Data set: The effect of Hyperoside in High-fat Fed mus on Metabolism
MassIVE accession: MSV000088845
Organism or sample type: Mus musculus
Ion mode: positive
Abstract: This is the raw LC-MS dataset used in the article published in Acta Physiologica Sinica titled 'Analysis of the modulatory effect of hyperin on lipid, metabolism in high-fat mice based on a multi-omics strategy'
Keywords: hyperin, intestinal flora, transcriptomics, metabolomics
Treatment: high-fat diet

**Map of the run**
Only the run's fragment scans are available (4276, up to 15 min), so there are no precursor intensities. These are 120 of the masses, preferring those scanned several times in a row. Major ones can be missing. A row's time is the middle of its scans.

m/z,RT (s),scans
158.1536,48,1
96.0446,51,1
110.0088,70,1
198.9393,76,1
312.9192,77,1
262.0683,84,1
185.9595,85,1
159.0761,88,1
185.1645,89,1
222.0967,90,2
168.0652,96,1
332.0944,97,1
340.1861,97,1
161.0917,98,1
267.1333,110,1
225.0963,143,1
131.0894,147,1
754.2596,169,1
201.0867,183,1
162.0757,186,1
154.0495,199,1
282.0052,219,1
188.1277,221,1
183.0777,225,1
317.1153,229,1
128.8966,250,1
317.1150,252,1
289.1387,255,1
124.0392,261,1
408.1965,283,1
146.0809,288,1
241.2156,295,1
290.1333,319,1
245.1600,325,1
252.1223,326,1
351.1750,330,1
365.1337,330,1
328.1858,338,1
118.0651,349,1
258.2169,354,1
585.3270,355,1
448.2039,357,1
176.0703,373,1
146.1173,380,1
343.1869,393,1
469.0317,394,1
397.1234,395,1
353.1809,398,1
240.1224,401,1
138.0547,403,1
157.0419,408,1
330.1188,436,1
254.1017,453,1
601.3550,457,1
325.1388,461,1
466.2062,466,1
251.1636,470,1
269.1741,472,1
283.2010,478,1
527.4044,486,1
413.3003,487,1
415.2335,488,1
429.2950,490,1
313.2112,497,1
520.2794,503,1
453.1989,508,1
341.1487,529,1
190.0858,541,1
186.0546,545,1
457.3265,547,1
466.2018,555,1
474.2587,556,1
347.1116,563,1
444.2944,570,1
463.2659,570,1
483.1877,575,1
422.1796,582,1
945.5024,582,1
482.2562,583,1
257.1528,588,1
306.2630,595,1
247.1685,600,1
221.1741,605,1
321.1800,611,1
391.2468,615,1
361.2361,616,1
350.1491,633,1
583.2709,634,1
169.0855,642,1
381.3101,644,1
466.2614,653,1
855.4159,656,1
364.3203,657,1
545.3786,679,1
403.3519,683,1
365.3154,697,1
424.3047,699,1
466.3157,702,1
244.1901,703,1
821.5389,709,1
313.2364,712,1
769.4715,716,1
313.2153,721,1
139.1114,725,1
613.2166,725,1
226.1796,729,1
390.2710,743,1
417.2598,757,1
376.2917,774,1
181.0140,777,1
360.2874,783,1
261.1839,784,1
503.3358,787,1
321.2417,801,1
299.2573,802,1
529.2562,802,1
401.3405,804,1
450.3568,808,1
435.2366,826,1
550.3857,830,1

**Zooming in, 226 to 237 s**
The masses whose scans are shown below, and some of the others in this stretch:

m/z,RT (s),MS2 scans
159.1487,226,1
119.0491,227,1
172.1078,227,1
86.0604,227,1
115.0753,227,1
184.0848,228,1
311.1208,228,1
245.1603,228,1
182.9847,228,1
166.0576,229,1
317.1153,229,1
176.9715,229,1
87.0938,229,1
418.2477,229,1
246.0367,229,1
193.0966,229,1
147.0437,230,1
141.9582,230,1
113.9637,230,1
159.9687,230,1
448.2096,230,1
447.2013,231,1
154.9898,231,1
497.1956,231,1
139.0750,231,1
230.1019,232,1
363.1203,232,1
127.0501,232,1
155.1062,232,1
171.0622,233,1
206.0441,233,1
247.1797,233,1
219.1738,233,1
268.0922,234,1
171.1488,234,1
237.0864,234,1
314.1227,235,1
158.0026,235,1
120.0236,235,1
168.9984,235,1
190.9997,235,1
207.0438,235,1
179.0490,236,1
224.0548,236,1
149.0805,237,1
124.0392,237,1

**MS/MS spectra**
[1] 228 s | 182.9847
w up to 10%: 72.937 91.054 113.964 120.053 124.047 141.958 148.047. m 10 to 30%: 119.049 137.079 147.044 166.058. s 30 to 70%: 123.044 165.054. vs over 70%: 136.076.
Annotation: Unassigned.

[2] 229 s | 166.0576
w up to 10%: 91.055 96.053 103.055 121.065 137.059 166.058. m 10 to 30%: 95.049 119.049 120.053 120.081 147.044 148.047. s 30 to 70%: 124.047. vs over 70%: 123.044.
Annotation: Mass differences fit H2O to 148.047. Low-mass fragments fit 120.081 C8H10N+. Possible markers: 120.081 (phenylalanine immonium).

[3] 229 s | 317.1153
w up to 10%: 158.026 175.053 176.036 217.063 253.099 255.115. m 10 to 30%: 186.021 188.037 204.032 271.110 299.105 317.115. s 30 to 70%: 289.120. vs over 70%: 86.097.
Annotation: Likely iron adduct ion: FeC12H25N2O4+. Confidence 0.84.

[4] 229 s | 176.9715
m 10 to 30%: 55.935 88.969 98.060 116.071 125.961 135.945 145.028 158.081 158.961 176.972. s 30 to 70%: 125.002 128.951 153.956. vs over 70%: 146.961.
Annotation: Reads as inorganic or metal-containing ion. Confidence 0.80.

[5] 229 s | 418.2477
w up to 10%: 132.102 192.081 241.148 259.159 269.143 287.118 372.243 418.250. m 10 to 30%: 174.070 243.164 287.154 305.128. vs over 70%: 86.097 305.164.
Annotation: Candidate ion formulas, none certain: C26H32N3O2+, score 0.83. The first would be C26H31N3O2 as [M+H]+. Under C26H32N3O2+: fragments: 372.243 C25H30N3+, 305.164 C20H21N2O+, 305.128 C19H17N2O2+, 287.154 C20H19N2+, 192.081 C14H10N+, 132.102 C6H14NO2+, 86.097 C5H12N+.

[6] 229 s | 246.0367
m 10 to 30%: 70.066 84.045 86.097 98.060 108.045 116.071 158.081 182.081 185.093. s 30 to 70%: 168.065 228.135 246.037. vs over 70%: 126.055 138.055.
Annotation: Low-mass fragments fit 138.055 C7H8NO2+, 126.055 C6H8NO2+, 108.045 C6H6NO+, 84.045 C4H6NO+. Possible markers: 84.045 (glutamate or glutamine fragment).

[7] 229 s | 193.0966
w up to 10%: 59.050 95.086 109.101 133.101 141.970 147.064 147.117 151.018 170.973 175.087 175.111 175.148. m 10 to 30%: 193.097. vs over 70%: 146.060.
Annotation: [M+H]+ of C10H12N2O2; best candidate, uncertain: 3-[2-(hydroxyamino)ethyl]-1H-indol-5-ol, ONCCc1c[nH]c2ccc(O)cc12. Confidence 0.60.
Ranked candidates for C10H12N2O2 [M+H]+: 3-[2-(hydroxyamino)ethyl]-1H-indol-5-ol, ONCCc1c[nH]c2ccc(O)cc12: 0.60; O=c1cccc2n1CC1CC2CNO1 (in silico): 0.03; other: 0.37
Annotated peaks: m/z 146.060 C9H8NO+ loss of CH5NO; m/z 193.097 precursor

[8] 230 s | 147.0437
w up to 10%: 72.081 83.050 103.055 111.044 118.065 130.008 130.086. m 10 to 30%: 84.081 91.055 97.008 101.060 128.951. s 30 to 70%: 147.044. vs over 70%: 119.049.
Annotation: Mass differences fit CO to 119.049. Low-mass fragments fit 111.044 C6H7O2+, 103.055 C8H7+, 91.055 C7H7+, 84.081 C5H10N+. Possible markers: 91.055 (benzyl or tropylium).

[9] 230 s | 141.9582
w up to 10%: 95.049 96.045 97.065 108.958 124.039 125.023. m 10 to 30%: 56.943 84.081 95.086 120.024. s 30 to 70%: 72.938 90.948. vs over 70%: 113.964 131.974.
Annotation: Reads as inorganic or metal-containing ion. Confidence 0.80.

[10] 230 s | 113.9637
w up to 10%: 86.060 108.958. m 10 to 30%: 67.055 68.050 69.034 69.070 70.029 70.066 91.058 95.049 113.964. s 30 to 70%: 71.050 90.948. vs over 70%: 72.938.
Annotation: Unknown.

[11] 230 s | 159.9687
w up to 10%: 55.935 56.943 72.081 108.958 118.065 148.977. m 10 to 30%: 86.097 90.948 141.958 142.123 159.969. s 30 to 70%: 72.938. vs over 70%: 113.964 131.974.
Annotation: Reads as inorganic or metal-containing ion. Confidence 0.80.

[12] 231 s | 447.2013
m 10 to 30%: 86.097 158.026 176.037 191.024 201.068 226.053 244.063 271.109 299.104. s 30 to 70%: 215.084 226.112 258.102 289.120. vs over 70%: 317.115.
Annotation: Low-mass fragments fit 86.097 C5H12N+. Possible markers: 86.097 (leucine or isoleucine immonium).

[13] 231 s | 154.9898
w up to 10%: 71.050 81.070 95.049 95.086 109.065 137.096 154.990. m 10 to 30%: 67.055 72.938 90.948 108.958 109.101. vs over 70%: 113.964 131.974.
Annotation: Reads as inorganic or metal-containing ion. Confidence 0.80.

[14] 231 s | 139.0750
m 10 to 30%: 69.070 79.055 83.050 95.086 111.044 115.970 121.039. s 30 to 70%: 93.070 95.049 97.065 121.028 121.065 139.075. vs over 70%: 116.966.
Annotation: Composition C8H11O2+; not identified further. Confidence 1.00.
Ranked candidates for C8H10O2 [M+H]+: 4-Hydroxyphenylethanol, OCCc1ccc(O)cc1: 0.36; other: 0.64
Annotated peaks: m/z 69.070 C5H9+ loss of C3H2O2; m/z 79.055 C6H7+ loss of C2H4O2; m/z 83.050 C5H7O+ loss of C3H4O; m/z 93.070 C7H9+ loss of CH2O2; m/z 95.049 C6H7O+ loss of C2H4O; m/z 95.086 C7H11+ loss of CO2; m/z 97.065 C6H9O+ loss of C2H2O; m/z 111.044 C6H7O2+ loss of C2H4; m/z 121.065 C8H9O+ loss of H2O; m/z 139.075 precursor

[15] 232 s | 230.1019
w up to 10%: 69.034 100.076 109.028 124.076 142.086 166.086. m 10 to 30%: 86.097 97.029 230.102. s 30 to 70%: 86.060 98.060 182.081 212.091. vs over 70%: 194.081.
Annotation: Composition C10H16NO5+; not identified further. Confidence 1.00.
Ranked candidates for C10H17NO6 [M+H-H2O]+: 1-[(2,3,4,5-tetrahydroxyoxan-2-yl)methyl]pyrrolidin-2-one, O=C1CCCN1CC1(O)OCC(O)C(O)C1O: 0.15; O=C1CCCN1CC1(O)OC(CO)C(O)C1O (in silico): 0.08; other: 0.77
Annotated peaks: m/z 69.034 C4H5O+; m/z 86.060 C4H8NO+; m/z 86.097 C5H12N+; m/z 97.029 C5H5O2+; m/z 98.060 C5H8NO+; m/z 100.076 C5H10NO+; m/z 109.028 C6H5O2+; m/z 124.076 C7H10NO+; m/z 142.086 C7H12NO2+ loss of C3H4O3; m/z 166.086 C9H12NO2+ loss of CH2O2 + H2O; m/z 182.081 C9H12NO3+ loss of CH4O2; m/z 194.081 C10H12NO3+ loss of 2 H2O; m/z 212.091 C10H14NO4+ loss of H2O; m/z 230.102 precursor

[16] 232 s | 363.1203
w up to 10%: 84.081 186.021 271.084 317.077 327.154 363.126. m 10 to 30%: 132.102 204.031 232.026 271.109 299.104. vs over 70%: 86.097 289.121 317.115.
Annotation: Likely iron adduct ion: FeC13H27N2O6+. Confidence 0.63.

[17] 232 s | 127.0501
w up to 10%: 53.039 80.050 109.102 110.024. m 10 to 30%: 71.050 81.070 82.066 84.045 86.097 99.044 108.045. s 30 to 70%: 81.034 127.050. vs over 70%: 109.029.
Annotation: Ion C5H7N2O2+, likely [M+H]+ of C5H6N2O2; structure open.

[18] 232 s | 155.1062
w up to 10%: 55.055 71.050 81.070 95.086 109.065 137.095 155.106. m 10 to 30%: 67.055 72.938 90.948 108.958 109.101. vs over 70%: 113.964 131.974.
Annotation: Ion C9H15O2+, likely [M+H]+ of C9H14O2; structure open. Some main peaks are unassigned, so the spectrum may be mixed.

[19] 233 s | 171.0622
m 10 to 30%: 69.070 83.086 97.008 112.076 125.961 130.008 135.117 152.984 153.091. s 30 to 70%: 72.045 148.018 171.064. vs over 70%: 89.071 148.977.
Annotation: Unassigned.

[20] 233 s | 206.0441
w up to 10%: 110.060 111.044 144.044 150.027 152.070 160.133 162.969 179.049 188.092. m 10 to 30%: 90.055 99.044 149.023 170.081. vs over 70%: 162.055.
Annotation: Ion C10H8NO4+, likely [M+H]+ of C10H7NO4; structure open. Confidence 0.76.
Annotated peaks: m/z 149.023 C8H5O3+ loss of C2H3NO; m/z 162.055 C9H8NO2+ loss of CO2

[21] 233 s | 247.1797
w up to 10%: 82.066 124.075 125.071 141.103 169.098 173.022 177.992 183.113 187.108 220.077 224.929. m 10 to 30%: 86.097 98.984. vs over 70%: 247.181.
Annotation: Low-mass fragments fit 141.103 C7H13N2O+, 125.071 C6H9N2O+, 124.075 C7H10NO+, 86.097 C5H12N+. Possible markers: 86.097 (leucine or isoleucine immonium).

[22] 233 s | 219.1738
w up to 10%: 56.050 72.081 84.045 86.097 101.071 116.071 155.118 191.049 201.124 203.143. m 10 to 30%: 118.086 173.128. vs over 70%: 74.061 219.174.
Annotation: Tentative composition C15H23O+. The call may need more than this one scan. Some main peaks are unassigned, so the spectrum may be mixed.

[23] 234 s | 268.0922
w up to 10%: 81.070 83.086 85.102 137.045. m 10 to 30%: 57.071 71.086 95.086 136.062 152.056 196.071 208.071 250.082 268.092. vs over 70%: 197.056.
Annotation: Tentative composition C11H14N3O5+. Confidence 0.72.
Annotated peaks: m/z 57.071 C4H9+; m/z 71.086 C5H11+; m/z 81.070 C6H9+; m/z 83.086 C6H11+; m/z 95.086 C7H11+; m/z 196.071 C8H10N3O3+ loss of C3H4O2; m/z 197.056 C8H9N2O4+ loss of C3H5NO; m/z 208.071 C9H10N3O3+ loss of C2H4O2; m/z 250.082 C11H12N3O4+ loss of H2O; m/z 268.092 precursor

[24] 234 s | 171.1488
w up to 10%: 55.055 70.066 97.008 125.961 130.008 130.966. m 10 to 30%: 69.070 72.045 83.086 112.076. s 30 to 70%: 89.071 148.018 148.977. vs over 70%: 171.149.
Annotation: Tentative composition C9H19N2O+.

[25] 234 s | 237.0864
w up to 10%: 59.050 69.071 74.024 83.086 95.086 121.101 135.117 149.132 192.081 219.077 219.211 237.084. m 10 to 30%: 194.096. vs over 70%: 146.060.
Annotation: Composition C11H13N2O4+; not identified further. Confidence 0.99.
Ranked candidates for C11H12N2O4 [M+H]+: 3-(3-hydroxy-2-oxo-2,3-dihydro-1H-indol-3-yl)-alanine, NC(CC1(O)C(=O)Nc2ccccc21)C(=O)O: 0.17; O=C(O)C(Cc1c[nH]c2ccc(O)cc12)NO: 0.06; Formylkynurenine, NC(CC(=O)c1ccccc1NC=O)C(=O)O: 0.04; other: 0.73
Annotated peaks: m/z 59.050 C3H7O+; m/z 74.024 C2H4NO2+; m/z 146.060 C9H8NO+ loss of C2H5NO3; m/z 237.084 precursor

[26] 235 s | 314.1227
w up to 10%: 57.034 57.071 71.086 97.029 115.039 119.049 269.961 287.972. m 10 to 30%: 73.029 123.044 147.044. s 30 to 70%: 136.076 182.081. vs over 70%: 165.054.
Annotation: Ion C14H20NO7+, likely [M+H]+ of C14H19NO7; structure open. Confidence 0.94. Likely class: Carboxylic acids and derivatives.
Ranked candidates for C14H19NO7 [M+H]+: O=C(O)C(Cc1ccc(O)cc1)NC1OC(CO)C(O)C1O (in silico): 0.07; O=C(O)C(Cc1ccc(O)cc1)NC1OCC(O)C(O)C1O (in silico): 0.05; O=C(O)C(Cc1ccc(O)cc1)NCC1(O)OCC(O)C1O (in silico): 0.03; other: 0.85
Annotated peaks: m/z 57.034 C3H5O+; m/z 73.029 C3H5O2+; m/z 119.049 C8H7O+; m/z 123.044 C7H7O2+; m/z 136.076 C8H10NO+; m/z 147.044 C9H7O2+; m/z 165.054 C9H9O3+; m/z 182.081 C9H12NO3+

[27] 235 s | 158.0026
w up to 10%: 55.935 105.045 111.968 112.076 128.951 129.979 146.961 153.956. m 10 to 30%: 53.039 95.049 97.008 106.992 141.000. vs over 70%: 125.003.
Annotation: Not annotated.

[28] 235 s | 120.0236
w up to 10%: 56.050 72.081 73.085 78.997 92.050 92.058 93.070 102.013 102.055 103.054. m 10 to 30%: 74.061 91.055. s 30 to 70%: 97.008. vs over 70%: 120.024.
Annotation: No annotation.

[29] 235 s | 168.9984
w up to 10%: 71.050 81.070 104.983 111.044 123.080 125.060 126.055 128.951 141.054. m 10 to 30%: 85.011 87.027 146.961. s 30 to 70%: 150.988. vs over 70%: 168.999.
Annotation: Ion C4H9O3S2+, likely [M+H]+ of C4H8O3S2; structure open. Confidence 0.78.
Ranked candidates for C4H8O3S2 [M+H]+: O=S1(=O)CCC(O)CS1 (in silico): 0.10; 2,2-dioxodithian-4-ol, O=S1(=O)CC(O)CCS1: 0.06; 1,1-dioxo-4-sulfanylthiolan-3-ol, O=S1(=O)CC(O)C(S)C1: 0.03; other: 0.81
Annotated peaks: m/z 71.050 C4H7O+ loss of H2O2S2; m/z 85.011 C4H5S+; m/z 87.027 C4H7S+ loss of H2O3S; m/z 104.983 C3H5S2+ loss of CH2O2 + H2O; m/z 150.988 C4H7O2S2+ loss of H2O; m/z 168.999 precursor

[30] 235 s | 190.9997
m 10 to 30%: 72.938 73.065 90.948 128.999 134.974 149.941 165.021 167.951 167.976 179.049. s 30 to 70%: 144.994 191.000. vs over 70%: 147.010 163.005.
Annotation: Likely iron adduct ion: FeC5H11O4+. Confidence 0.97.

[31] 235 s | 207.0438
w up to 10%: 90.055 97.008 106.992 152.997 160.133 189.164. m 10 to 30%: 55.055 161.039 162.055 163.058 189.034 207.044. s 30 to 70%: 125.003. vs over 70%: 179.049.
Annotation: Mass differences fit H2O to 189.034, CO to 179.049, CH2O2 to 161.039.

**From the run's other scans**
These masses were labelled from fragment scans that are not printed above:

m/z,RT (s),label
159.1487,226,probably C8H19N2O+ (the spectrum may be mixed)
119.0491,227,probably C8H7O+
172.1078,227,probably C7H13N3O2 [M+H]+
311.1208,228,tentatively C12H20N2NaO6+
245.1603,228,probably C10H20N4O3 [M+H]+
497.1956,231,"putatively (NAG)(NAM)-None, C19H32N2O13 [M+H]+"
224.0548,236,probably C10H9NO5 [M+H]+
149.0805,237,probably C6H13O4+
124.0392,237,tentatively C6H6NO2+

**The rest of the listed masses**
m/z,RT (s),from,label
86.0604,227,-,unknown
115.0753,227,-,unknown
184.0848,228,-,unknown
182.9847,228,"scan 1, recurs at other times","unknown (perhaps background, or a peak's tail)"
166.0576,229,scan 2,unknown
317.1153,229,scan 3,probably an iron adduct ion
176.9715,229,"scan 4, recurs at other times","probably an inorganic or metal-containing ion (perhaps background, or a peak's tail)"
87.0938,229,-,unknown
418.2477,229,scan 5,unknown
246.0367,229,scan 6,unknown
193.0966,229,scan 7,"tentatively 3-[2-(hydroxyamino)ethyl]-1H-indol-5-ol, C10H12N2O2 [M+H]+"
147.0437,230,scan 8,unknown
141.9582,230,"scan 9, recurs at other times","probably an inorganic or metal-containing ion (perhaps background, or a peak's tail)"
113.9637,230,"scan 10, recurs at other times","unknown (perhaps background, or a peak's tail)"
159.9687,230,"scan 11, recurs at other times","probably an inorganic or metal-containing ion (perhaps background, or a peak's tail)"
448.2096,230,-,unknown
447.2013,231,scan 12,unknown
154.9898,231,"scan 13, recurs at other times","probably an inorganic or metal-containing ion (perhaps background, or a peak's tail)"
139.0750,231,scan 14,C8H11O2+
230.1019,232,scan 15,C10H16NO5+
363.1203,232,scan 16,probably an iron adduct ion
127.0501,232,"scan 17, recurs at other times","probably C5H6N2O2 [M+H]+ (perhaps background, or a peak's tail)"
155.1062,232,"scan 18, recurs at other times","probably C9H14O2 [M+H]+ (the spectrum may be mixed) (perhaps background, or a peak's tail)"
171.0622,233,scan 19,unknown
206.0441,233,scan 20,probably C10H7NO4 [M+H]+
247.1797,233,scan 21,unknown
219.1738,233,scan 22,tentatively C15H23O+ (the spectrum may be mixed)
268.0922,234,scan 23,tentatively C11H14N3O5+
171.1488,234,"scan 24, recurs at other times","tentatively C9H19N2O+ (perhaps background, or a peak's tail)"
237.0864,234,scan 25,C11H13N2O4+
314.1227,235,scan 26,probably C14H19NO7 [M+H]+
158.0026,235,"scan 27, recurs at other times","unknown (perhaps background, or a peak's tail)"
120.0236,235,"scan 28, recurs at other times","unknown (perhaps background, or a peak's tail)"
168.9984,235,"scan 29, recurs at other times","probably C4H8O3S2 [M+H]+ (perhaps background, or a peak's tail)"
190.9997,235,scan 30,probably an iron adduct ion
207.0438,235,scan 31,unknown
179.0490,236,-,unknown